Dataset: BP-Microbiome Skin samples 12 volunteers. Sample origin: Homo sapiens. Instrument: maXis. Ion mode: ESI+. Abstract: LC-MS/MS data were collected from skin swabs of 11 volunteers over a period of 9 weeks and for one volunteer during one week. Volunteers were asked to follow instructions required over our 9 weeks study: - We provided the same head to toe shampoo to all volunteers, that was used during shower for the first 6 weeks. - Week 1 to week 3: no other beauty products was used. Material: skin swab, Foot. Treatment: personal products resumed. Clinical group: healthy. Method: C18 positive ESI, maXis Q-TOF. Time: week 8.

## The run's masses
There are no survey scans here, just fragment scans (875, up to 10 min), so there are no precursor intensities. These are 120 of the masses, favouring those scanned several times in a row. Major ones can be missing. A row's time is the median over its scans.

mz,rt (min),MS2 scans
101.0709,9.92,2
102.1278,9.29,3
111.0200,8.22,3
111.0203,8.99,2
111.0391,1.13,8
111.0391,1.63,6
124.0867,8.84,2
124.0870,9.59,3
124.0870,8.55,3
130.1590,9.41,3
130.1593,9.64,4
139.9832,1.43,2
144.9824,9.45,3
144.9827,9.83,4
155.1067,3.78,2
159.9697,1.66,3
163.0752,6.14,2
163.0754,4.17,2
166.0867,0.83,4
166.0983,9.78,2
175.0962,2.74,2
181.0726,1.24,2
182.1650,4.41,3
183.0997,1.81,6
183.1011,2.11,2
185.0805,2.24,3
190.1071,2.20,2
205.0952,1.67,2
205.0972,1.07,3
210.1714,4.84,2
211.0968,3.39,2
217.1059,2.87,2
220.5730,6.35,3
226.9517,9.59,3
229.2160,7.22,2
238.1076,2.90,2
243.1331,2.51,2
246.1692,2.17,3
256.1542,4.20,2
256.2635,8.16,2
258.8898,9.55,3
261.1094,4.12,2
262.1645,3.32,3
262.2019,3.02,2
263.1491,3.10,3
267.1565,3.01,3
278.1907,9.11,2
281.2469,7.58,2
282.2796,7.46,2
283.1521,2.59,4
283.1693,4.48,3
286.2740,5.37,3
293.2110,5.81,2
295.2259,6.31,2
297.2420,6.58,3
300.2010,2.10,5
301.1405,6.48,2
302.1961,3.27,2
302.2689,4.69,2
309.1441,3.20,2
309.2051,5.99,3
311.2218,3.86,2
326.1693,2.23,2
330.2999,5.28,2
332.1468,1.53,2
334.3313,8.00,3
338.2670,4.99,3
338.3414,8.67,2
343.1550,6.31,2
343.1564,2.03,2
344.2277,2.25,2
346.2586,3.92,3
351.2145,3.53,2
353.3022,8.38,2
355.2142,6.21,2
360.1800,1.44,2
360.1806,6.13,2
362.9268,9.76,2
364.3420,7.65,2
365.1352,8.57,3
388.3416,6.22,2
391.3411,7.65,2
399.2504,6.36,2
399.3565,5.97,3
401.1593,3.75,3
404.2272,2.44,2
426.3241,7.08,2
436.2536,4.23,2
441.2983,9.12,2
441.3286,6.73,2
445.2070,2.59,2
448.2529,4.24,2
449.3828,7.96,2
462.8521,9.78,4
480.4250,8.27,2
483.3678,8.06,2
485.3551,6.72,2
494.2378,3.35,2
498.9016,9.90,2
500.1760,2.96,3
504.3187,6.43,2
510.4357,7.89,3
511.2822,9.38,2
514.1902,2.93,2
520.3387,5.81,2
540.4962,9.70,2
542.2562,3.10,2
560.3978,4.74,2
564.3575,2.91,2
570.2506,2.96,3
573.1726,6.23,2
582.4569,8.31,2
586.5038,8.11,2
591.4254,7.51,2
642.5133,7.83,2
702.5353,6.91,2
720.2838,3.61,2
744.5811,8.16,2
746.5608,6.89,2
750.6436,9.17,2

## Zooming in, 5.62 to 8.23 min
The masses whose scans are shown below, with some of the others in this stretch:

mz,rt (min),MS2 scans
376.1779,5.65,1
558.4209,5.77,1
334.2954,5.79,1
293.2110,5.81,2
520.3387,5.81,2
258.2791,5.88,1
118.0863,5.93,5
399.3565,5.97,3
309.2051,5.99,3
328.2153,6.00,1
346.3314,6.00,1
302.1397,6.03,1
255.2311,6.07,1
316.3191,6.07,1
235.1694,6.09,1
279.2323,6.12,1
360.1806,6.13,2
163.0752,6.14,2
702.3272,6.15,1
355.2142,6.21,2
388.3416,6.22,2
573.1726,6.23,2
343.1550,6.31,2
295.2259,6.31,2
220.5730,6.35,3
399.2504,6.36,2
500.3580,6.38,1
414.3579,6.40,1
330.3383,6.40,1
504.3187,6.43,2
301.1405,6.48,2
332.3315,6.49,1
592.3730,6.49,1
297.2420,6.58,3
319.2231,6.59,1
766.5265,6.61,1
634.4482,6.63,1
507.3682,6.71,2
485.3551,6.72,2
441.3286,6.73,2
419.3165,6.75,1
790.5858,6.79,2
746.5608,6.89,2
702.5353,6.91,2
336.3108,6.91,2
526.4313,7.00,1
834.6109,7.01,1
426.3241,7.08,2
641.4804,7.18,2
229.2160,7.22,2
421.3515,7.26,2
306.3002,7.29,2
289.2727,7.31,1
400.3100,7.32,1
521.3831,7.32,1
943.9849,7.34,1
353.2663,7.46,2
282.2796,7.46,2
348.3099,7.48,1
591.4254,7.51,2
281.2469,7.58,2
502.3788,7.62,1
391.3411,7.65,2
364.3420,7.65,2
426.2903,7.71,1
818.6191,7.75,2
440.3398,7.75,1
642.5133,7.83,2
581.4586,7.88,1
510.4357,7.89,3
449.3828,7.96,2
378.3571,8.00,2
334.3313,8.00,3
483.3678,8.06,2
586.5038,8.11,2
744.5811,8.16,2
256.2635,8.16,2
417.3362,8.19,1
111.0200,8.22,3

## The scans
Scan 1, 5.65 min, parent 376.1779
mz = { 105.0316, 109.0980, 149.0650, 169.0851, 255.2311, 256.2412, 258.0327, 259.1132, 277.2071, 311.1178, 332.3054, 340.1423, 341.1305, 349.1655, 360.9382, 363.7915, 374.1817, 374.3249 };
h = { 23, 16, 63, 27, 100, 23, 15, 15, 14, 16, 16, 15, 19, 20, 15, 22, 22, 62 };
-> Tentative composition C20H26NO6+. A better scan would help confirm this. Much of the strong signal is not assigned to this ion.

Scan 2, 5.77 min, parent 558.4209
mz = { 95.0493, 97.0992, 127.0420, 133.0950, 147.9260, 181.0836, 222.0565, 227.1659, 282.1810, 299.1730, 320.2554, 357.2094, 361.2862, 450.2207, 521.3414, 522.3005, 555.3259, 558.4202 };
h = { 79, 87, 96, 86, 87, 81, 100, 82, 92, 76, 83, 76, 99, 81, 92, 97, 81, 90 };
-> Tentative composition C27H60NO10+. Another ion of the same compound would help confirm this. Much of the strong signal is not assigned to this ion.

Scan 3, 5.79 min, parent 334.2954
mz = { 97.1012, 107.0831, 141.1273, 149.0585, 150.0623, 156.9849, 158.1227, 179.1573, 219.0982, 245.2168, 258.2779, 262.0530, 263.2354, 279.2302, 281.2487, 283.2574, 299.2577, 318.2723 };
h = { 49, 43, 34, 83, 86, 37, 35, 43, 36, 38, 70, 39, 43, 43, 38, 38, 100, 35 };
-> Tentative composition C18H40NO4+. Much of the strong signal is not assigned to this ion.

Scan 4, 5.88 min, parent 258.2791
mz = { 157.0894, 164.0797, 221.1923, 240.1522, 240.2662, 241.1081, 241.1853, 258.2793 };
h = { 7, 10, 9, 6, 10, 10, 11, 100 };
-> Tentative composition C16H36NO+. A better scan would help confirm this.

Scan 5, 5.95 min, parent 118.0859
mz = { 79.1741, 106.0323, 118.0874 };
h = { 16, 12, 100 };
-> Tentative composition C5H12NO2+. A better scan would help confirm this.

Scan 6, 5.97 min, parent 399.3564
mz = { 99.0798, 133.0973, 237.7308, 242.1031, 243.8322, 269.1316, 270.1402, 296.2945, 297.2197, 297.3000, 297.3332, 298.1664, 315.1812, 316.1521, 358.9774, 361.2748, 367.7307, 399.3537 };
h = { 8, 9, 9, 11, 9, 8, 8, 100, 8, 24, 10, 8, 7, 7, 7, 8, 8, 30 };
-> Tentative composition C23H47N2O3+.
Candidates for C23H46N2O3 [M+H]+, with the chance of each: pendecamaine, CCCCCCCCCCCCCCCC(=O)NCCC[N+](C)(C)CC(=O)[O-] 50% | none of these 50%
Assigned peaks: 99.0798 C6H11O+ | 133.0973 C5H13N2O2+ | 296.2945 C19H38NO+ | 399.3537 precursor

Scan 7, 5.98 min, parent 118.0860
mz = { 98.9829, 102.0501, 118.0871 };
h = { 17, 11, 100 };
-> Tentative composition C5H12NO2+. A better scan would help confirm this.

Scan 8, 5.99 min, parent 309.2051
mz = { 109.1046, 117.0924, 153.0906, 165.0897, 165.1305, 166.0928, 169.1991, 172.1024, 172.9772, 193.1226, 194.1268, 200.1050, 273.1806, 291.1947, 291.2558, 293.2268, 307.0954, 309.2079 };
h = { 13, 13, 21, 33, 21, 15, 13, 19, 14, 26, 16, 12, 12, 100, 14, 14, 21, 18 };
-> Tentative composition C18H29O4+.

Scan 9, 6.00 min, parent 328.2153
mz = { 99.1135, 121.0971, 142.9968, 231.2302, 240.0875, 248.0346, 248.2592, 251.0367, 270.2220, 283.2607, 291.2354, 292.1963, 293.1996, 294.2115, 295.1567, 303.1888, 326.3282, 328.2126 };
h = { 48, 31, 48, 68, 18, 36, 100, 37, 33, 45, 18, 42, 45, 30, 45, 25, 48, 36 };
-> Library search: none. No formula scored well. Losses from the precursor: SO3 to 248.2592.

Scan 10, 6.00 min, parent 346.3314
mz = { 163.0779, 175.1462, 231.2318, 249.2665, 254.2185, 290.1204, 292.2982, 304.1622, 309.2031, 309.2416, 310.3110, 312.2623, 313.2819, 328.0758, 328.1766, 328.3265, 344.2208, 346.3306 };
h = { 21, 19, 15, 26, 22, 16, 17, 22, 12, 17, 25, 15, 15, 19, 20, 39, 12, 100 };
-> Tentative composition C20H44NO3+. A better scan would help confirm this. Much of the strong signal is not assigned to this ion.

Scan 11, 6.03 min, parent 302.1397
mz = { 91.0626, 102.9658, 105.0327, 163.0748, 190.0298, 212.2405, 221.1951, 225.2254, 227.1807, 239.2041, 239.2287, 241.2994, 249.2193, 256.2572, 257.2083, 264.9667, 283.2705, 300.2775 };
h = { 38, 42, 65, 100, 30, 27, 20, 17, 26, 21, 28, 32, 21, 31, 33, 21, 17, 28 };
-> Tentative composition C17H20NO4+. Much of the strong signal is not assigned to this ion.

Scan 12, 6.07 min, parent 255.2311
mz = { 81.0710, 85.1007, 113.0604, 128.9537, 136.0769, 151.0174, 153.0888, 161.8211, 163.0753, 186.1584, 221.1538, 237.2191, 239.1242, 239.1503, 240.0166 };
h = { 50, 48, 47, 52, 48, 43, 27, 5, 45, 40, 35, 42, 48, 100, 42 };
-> Tentative composition C16H31O2+. Much of the strong signal is not assigned to this ion.

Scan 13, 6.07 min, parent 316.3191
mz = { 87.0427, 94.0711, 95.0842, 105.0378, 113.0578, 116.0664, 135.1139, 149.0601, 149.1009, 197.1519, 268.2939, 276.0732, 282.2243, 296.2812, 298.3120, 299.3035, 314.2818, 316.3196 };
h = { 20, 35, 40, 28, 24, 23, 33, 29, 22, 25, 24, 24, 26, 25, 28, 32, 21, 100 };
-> Tentative composition C19H42NO2+. A better scan would help confirm this. Much of the strong signal is not assigned to this ion.

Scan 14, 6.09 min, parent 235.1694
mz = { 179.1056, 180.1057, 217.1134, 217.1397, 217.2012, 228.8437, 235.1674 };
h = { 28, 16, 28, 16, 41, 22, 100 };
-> Tentative composition C15H23O2+.

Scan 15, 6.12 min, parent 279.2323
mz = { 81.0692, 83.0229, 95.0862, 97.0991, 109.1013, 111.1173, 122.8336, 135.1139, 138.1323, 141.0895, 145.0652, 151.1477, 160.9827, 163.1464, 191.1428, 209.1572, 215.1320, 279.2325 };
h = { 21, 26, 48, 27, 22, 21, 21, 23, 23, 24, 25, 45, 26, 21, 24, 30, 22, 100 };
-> Composition C18H31O2+; not identified further. Much of the strong signal is not assigned to this ion.

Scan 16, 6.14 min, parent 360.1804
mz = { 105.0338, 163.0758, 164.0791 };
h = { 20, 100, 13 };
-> Tentatively Di(propylene glycol) dibenzoate, CC(COCC(C)OC(=O)c1ccccc1)OC(=O)c1ccccc1 (C20H22O5, [M+NH4]+). Class: Benzene and substituted derivatives.
Candidates for C20H22O5 [M+NH4]+, with the chance of each: Di(propylene glycol) dibenzoate, CC(COCC(C)OC(=O)c1ccccc1)OC(=O)c1ccccc1 62% | 2-(2-benzoyloxypropoxy)propyl benzoate, CC(COC(=O)c1ccccc1)OCC(C)OC(=O)c1ccccc1 14% | 2-(1-benzoyloxypropan-2-yloxy)propyl benzoate, CC(COC(=O)c1ccccc1)OC(C)COC(=O)c1ccccc1 6% | 3-(3-benzoyloxypropoxy)propyl benzoate, O=C(OCCCOCCCOC(=O)c1ccccc1)c1ccccc1 4% | none of these 14%
Assigned peaks: 105.0338 C7H5O+ | 163.0758 C10H11O2+

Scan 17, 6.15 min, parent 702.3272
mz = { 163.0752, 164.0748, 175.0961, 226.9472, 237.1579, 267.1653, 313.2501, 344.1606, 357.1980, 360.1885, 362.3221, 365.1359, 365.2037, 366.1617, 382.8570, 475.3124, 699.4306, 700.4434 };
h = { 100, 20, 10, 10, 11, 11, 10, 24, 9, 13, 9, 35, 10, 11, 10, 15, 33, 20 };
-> Appears at about the same time as scan 16, and together they fit one molecule, C20H22O5, as [M+NH4]+ there and [2M+NH4]+ here. Tentatively Di(propylene glycol) dibenzoate, CC(COCC(C)OC(=O)c1ccccc1)OC(=O)c1ccccc1 (C20H22O5, [2M+NH4]+). Another ion of the same compound would help confirm this.
Assigned peaks: 163.0752 C10H11O2+ | 175.0961 C8H15O4+ | 313.2501 C22H33O+ | 360.1885 C13H30NO10+ | 365.1359 C22H21O5+

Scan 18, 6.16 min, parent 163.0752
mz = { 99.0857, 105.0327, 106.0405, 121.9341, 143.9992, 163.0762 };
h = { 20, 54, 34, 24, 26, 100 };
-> Ion C10H11O2+, likely [M+H]+ of C10H10O2; structure open.
Candidates for C10H10O2 [M+H]+, with the chance of each: Benzoylacetone, CC(=O)CC(=O)c1ccccc1 25% | 1-(7-methoxycyclohepta-1,3,4,6-tetraen-1-yl)ethanone, COC1=CC=C=CC=C1C(C)=O 14% | Allyl benzoate, C=CCOC(=O)c1ccccc1 12% | 5-ethoxy-2-benzofuran, CCOc1ccc2cocc2c1 6% | none of these 43%
Assigned peaks: 105.0327 C7H5O+ (loss of C3H6O) | 163.0762 precursor

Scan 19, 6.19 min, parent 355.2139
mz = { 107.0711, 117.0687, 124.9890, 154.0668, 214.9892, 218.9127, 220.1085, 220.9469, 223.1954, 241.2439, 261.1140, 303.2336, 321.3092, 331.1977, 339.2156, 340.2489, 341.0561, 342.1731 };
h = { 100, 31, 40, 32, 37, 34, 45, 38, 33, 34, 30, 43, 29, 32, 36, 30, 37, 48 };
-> Tentative composition C16H35O6S+. A better scan would help confirm this. Much of the strong signal is not assigned to this ion.

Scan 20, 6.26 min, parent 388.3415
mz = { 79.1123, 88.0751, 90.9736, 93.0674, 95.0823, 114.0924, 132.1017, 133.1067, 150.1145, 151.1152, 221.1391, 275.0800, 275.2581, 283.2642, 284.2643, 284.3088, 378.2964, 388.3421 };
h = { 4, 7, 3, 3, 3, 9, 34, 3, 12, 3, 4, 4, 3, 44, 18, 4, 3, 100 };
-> Tentatively 2-[bis(2-hydroxyethyl)amino]ethyl hexadecanoate, CCCCCCCCCCCCCCCC(=O)OCCN(CCO)CCO or a related isomer (C22H45NO4, [M+H]+).
Assigned peaks: 88.0751 C4H10NO+ | 114.0924 C6H12NO+ | 132.1017 C6H14NO2+ | 275.2581 C16H35O3+ | 283.2642 C18H35O2+ | 388.3421 precursor

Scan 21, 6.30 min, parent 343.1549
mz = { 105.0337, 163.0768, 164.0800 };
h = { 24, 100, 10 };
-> Composition C20H23O5+; not identified further. A better scan would help confirm this.

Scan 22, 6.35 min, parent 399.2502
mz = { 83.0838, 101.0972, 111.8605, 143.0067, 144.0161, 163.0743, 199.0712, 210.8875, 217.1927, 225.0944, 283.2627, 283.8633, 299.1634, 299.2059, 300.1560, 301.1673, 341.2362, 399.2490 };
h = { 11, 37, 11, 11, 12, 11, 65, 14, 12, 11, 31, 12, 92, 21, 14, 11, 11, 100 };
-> Tentatively Tri(butoxyethyl)phosphate, CCCCOCCOP(=O)(OCCOCCCC)OCCOCCCC or a related isomer (C18H39O7P, [M+H]+).

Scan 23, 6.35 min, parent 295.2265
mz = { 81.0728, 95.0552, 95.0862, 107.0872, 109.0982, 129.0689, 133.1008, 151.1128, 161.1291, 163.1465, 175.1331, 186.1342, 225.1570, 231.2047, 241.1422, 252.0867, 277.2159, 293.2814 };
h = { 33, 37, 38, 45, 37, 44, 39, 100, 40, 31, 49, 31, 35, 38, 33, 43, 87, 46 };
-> Composition C18H31O3+; not identified further. Much of the strong signal is not assigned to this ion.

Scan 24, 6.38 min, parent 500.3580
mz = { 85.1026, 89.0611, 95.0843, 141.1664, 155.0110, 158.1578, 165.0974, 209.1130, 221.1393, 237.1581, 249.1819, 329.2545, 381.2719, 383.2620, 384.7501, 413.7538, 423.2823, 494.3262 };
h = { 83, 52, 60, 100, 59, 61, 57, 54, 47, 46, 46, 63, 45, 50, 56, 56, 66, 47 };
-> Tentative composition C27H50NO7+. Much of the strong signal is not assigned to this ion.

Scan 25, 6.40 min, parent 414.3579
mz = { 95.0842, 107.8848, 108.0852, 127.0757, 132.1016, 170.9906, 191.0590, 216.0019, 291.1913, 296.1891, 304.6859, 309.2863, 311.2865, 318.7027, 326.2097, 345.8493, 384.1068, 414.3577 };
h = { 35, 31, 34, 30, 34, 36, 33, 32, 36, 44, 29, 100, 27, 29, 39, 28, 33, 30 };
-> Tentative composition C24H48NO4+. A better scan would help confirm this. Much of the strong signal is not assigned to this ion.

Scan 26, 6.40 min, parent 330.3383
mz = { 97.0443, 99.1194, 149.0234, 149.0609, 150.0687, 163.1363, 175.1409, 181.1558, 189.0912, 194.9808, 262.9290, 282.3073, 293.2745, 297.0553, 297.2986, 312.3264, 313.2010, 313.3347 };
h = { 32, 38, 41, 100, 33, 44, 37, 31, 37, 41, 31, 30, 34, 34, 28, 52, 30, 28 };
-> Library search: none. Tentative formulas, best first: C20H44NO2+ 0.37. Losses from the precursor: H2O to 312.3264.

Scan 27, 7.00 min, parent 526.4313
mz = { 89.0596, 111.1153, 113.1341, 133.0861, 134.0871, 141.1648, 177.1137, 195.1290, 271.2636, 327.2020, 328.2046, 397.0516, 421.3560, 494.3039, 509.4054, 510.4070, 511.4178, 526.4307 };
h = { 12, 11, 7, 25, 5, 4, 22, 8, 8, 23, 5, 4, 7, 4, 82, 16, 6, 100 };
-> Composition C27H60NO8+; not identified further.
Assigned peaks: 111.1153 C8H15+ | 141.1648 C10H21+ | 271.2636 C17H35O2+ | 327.2020 C14H31O8+ | 509.4054 C27H57O8+ (loss of NH3) | 526.4307 precursor

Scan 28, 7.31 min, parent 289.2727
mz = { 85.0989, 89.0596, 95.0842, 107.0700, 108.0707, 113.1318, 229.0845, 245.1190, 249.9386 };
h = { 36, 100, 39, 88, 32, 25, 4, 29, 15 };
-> Ion C17H37O3+, likely [M+H]+ of C17H36O3; structure open.
Candidates for C17H36O3 [M+H]+, with the chance of each: 2-(2-tridecoxyethoxy)ethanol, CCCCCCCCCCCCCOCCOCCO 39% | 2-[2-(11-methyldodecoxy)ethoxy]ethanol, CC(C)CCCCCCCCCCOCCOCCO 4% | none of these 57%
Assigned peaks: 95.0842 C7H11+ | 107.0700 C4H11O3+ | 113.1318 C8H17+

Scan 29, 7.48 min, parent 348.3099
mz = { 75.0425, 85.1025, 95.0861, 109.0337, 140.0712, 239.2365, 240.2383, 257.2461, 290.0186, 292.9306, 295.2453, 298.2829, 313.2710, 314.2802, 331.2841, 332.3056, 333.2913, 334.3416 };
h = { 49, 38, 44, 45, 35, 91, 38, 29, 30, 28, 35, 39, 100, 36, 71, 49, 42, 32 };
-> Composition C19H42NO4+; not identified further.
Assigned peaks: 75.0425 C3H7O2+ | 85.1025 C6H13+ | 95.0861 C7H11+ | 239.2365 C16H31O+ | 257.2461 C16H33O2+ (loss of C3H9NO2) | 313.2710 C19H37O3+ (loss of H2O + NH3) | 331.2841 C19H39O4+ (loss of NH3)

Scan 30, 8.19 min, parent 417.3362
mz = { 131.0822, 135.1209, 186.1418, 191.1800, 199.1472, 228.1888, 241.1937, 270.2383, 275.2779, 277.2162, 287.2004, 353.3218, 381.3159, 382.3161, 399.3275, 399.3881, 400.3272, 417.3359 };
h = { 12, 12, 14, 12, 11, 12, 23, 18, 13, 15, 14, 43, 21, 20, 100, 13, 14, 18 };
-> Composition C27H45O3+; not identified further.
Assigned peaks: 191.1800 C14H23+ | 199.1472 C15H19+ | 241.1937 C18H25+ | 277.2162 C18H29O2+ | 287.2004 C19H27O2+ | 353.3218 C26H41+ (loss of CH2O2 + H2O) | 381.3159 C27H41O+ (loss of 2 H2O) | 399.3275 C27H43O2+ (loss of H2O) | 417.3359 precursor

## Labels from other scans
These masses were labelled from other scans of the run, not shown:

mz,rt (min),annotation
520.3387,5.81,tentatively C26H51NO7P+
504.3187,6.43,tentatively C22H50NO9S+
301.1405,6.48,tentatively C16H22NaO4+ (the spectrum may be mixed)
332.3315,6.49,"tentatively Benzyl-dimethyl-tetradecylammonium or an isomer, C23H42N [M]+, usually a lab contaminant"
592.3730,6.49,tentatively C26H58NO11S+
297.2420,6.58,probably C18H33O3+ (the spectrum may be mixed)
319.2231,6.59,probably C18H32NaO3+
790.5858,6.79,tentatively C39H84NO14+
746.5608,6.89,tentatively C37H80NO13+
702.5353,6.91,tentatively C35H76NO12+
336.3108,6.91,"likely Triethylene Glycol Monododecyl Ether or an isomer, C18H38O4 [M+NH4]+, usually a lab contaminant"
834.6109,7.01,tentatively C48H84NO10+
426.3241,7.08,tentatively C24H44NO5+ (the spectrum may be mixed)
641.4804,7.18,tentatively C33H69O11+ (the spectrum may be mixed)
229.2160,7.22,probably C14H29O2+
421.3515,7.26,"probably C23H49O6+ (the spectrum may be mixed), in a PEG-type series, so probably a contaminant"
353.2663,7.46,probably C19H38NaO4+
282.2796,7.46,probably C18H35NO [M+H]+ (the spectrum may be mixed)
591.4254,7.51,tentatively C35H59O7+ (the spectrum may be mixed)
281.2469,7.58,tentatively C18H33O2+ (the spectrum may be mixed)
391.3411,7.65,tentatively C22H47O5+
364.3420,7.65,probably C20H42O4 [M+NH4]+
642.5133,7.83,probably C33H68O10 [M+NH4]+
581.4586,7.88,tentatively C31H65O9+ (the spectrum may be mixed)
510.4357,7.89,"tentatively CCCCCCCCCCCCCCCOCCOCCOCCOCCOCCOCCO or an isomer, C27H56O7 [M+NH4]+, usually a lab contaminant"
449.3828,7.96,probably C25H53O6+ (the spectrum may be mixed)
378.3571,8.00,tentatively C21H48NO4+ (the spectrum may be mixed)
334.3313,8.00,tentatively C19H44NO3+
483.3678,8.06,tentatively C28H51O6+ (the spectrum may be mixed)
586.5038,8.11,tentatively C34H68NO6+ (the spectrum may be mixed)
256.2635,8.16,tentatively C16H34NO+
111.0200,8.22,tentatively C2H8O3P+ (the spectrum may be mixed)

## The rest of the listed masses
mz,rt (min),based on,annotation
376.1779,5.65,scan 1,tentatively C20H26NO6+ (the spectrum may be mixed)
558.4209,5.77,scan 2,tentatively C27H60NO10+ (the spectrum may be mixed)
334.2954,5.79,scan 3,tentatively C18H40NO4+ (the spectrum may be mixed)
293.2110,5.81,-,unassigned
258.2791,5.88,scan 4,tentatively C16H36NO+
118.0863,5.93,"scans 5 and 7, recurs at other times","tentatively C5H12NO2+ (perhaps background, or a peak's tail)"
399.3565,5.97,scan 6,tentatively C23H47N2O3+
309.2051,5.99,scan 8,tentatively C18H29O4+
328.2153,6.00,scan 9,unassigned
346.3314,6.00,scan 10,tentatively C20H44NO3+ (the spectrum may be mixed)
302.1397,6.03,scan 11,tentatively C17H20NO4+ (the spectrum may be mixed)
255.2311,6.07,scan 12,tentatively C16H31O2+ (the spectrum may be mixed)
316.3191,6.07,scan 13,tentatively C19H42NO2+ (the spectrum may be mixed)
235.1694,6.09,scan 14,tentatively C15H23O2+
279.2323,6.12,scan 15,probably C18H31O2+ (the spectrum may be mixed)
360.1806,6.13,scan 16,"tentatively Di(propylene glycol) dibenzoate, C20H22O5 [M+NH4]+, usually a lab contaminant"
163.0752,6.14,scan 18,probably C10H10O2 [M+H]+
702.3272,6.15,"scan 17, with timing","probably [2M+NH4]+ of the molecule that gives 360.1806 (tentatively Di(propylene glycol) dibenzoate), usually a lab contaminant"
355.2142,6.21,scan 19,tentatively C16H35O6S+ (the spectrum may be mixed)
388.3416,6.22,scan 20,"tentatively 2-[bis(2-hydroxyethyl)amino]ethyl hexadecanoate or an isomer, C22H45NO4 [M+H]+, usually a lab contaminant"
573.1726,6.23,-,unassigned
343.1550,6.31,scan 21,probably C20H23O5+
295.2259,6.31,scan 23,probably C18H31O3+ (the spectrum may be mixed)
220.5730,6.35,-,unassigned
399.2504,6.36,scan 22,"tentatively Tri(butoxyethyl)phosphate or an isomer, C18H39O7P [M+H]+, usually a lab contaminant"
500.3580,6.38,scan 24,tentatively C27H50NO7+ (the spectrum may be mixed)
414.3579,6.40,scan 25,tentatively C24H48NO4+ (the spectrum may be mixed)
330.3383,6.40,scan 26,unassigned
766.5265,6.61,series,"probably an ethoxylated polymer, in a series with steps of C2H4O"
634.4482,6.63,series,"probably an ethoxylated polymer, in a series with steps of C2H4O"
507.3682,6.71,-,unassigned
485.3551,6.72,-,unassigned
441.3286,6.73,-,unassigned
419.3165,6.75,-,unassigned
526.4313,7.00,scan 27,C27H60NO8+
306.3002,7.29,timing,"probably [M+NH4]+ of the molecule that gives 289.2727 (C17H36O3), in a PEG-type series, so probably a contaminant"
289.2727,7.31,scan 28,"probably C17H36O3 [M+H]+, in a PEG-type series, so probably a contaminant"
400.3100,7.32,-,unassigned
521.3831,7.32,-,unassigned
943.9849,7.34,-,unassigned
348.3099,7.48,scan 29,C19H42NO4+
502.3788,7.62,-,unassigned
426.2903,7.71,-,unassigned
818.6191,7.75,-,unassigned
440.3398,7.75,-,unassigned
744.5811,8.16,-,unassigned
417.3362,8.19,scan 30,C27H45O3+

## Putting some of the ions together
- At 6.13 min, 2 masses probably come from one molecule, tentatively Di(propylene glycol) dibenzoate (C20H22O5), usually a lab contaminant: 360.1806 [M+NH4]+ and 702.3272 [2M+NH4]+.
- At 7.31 min, 2 masses probably come from one molecule, C17H36O3, in a PEG-type series, so probably a contaminant: 289.2727 [M+H]+ and 306.3002 [M+NH4]+.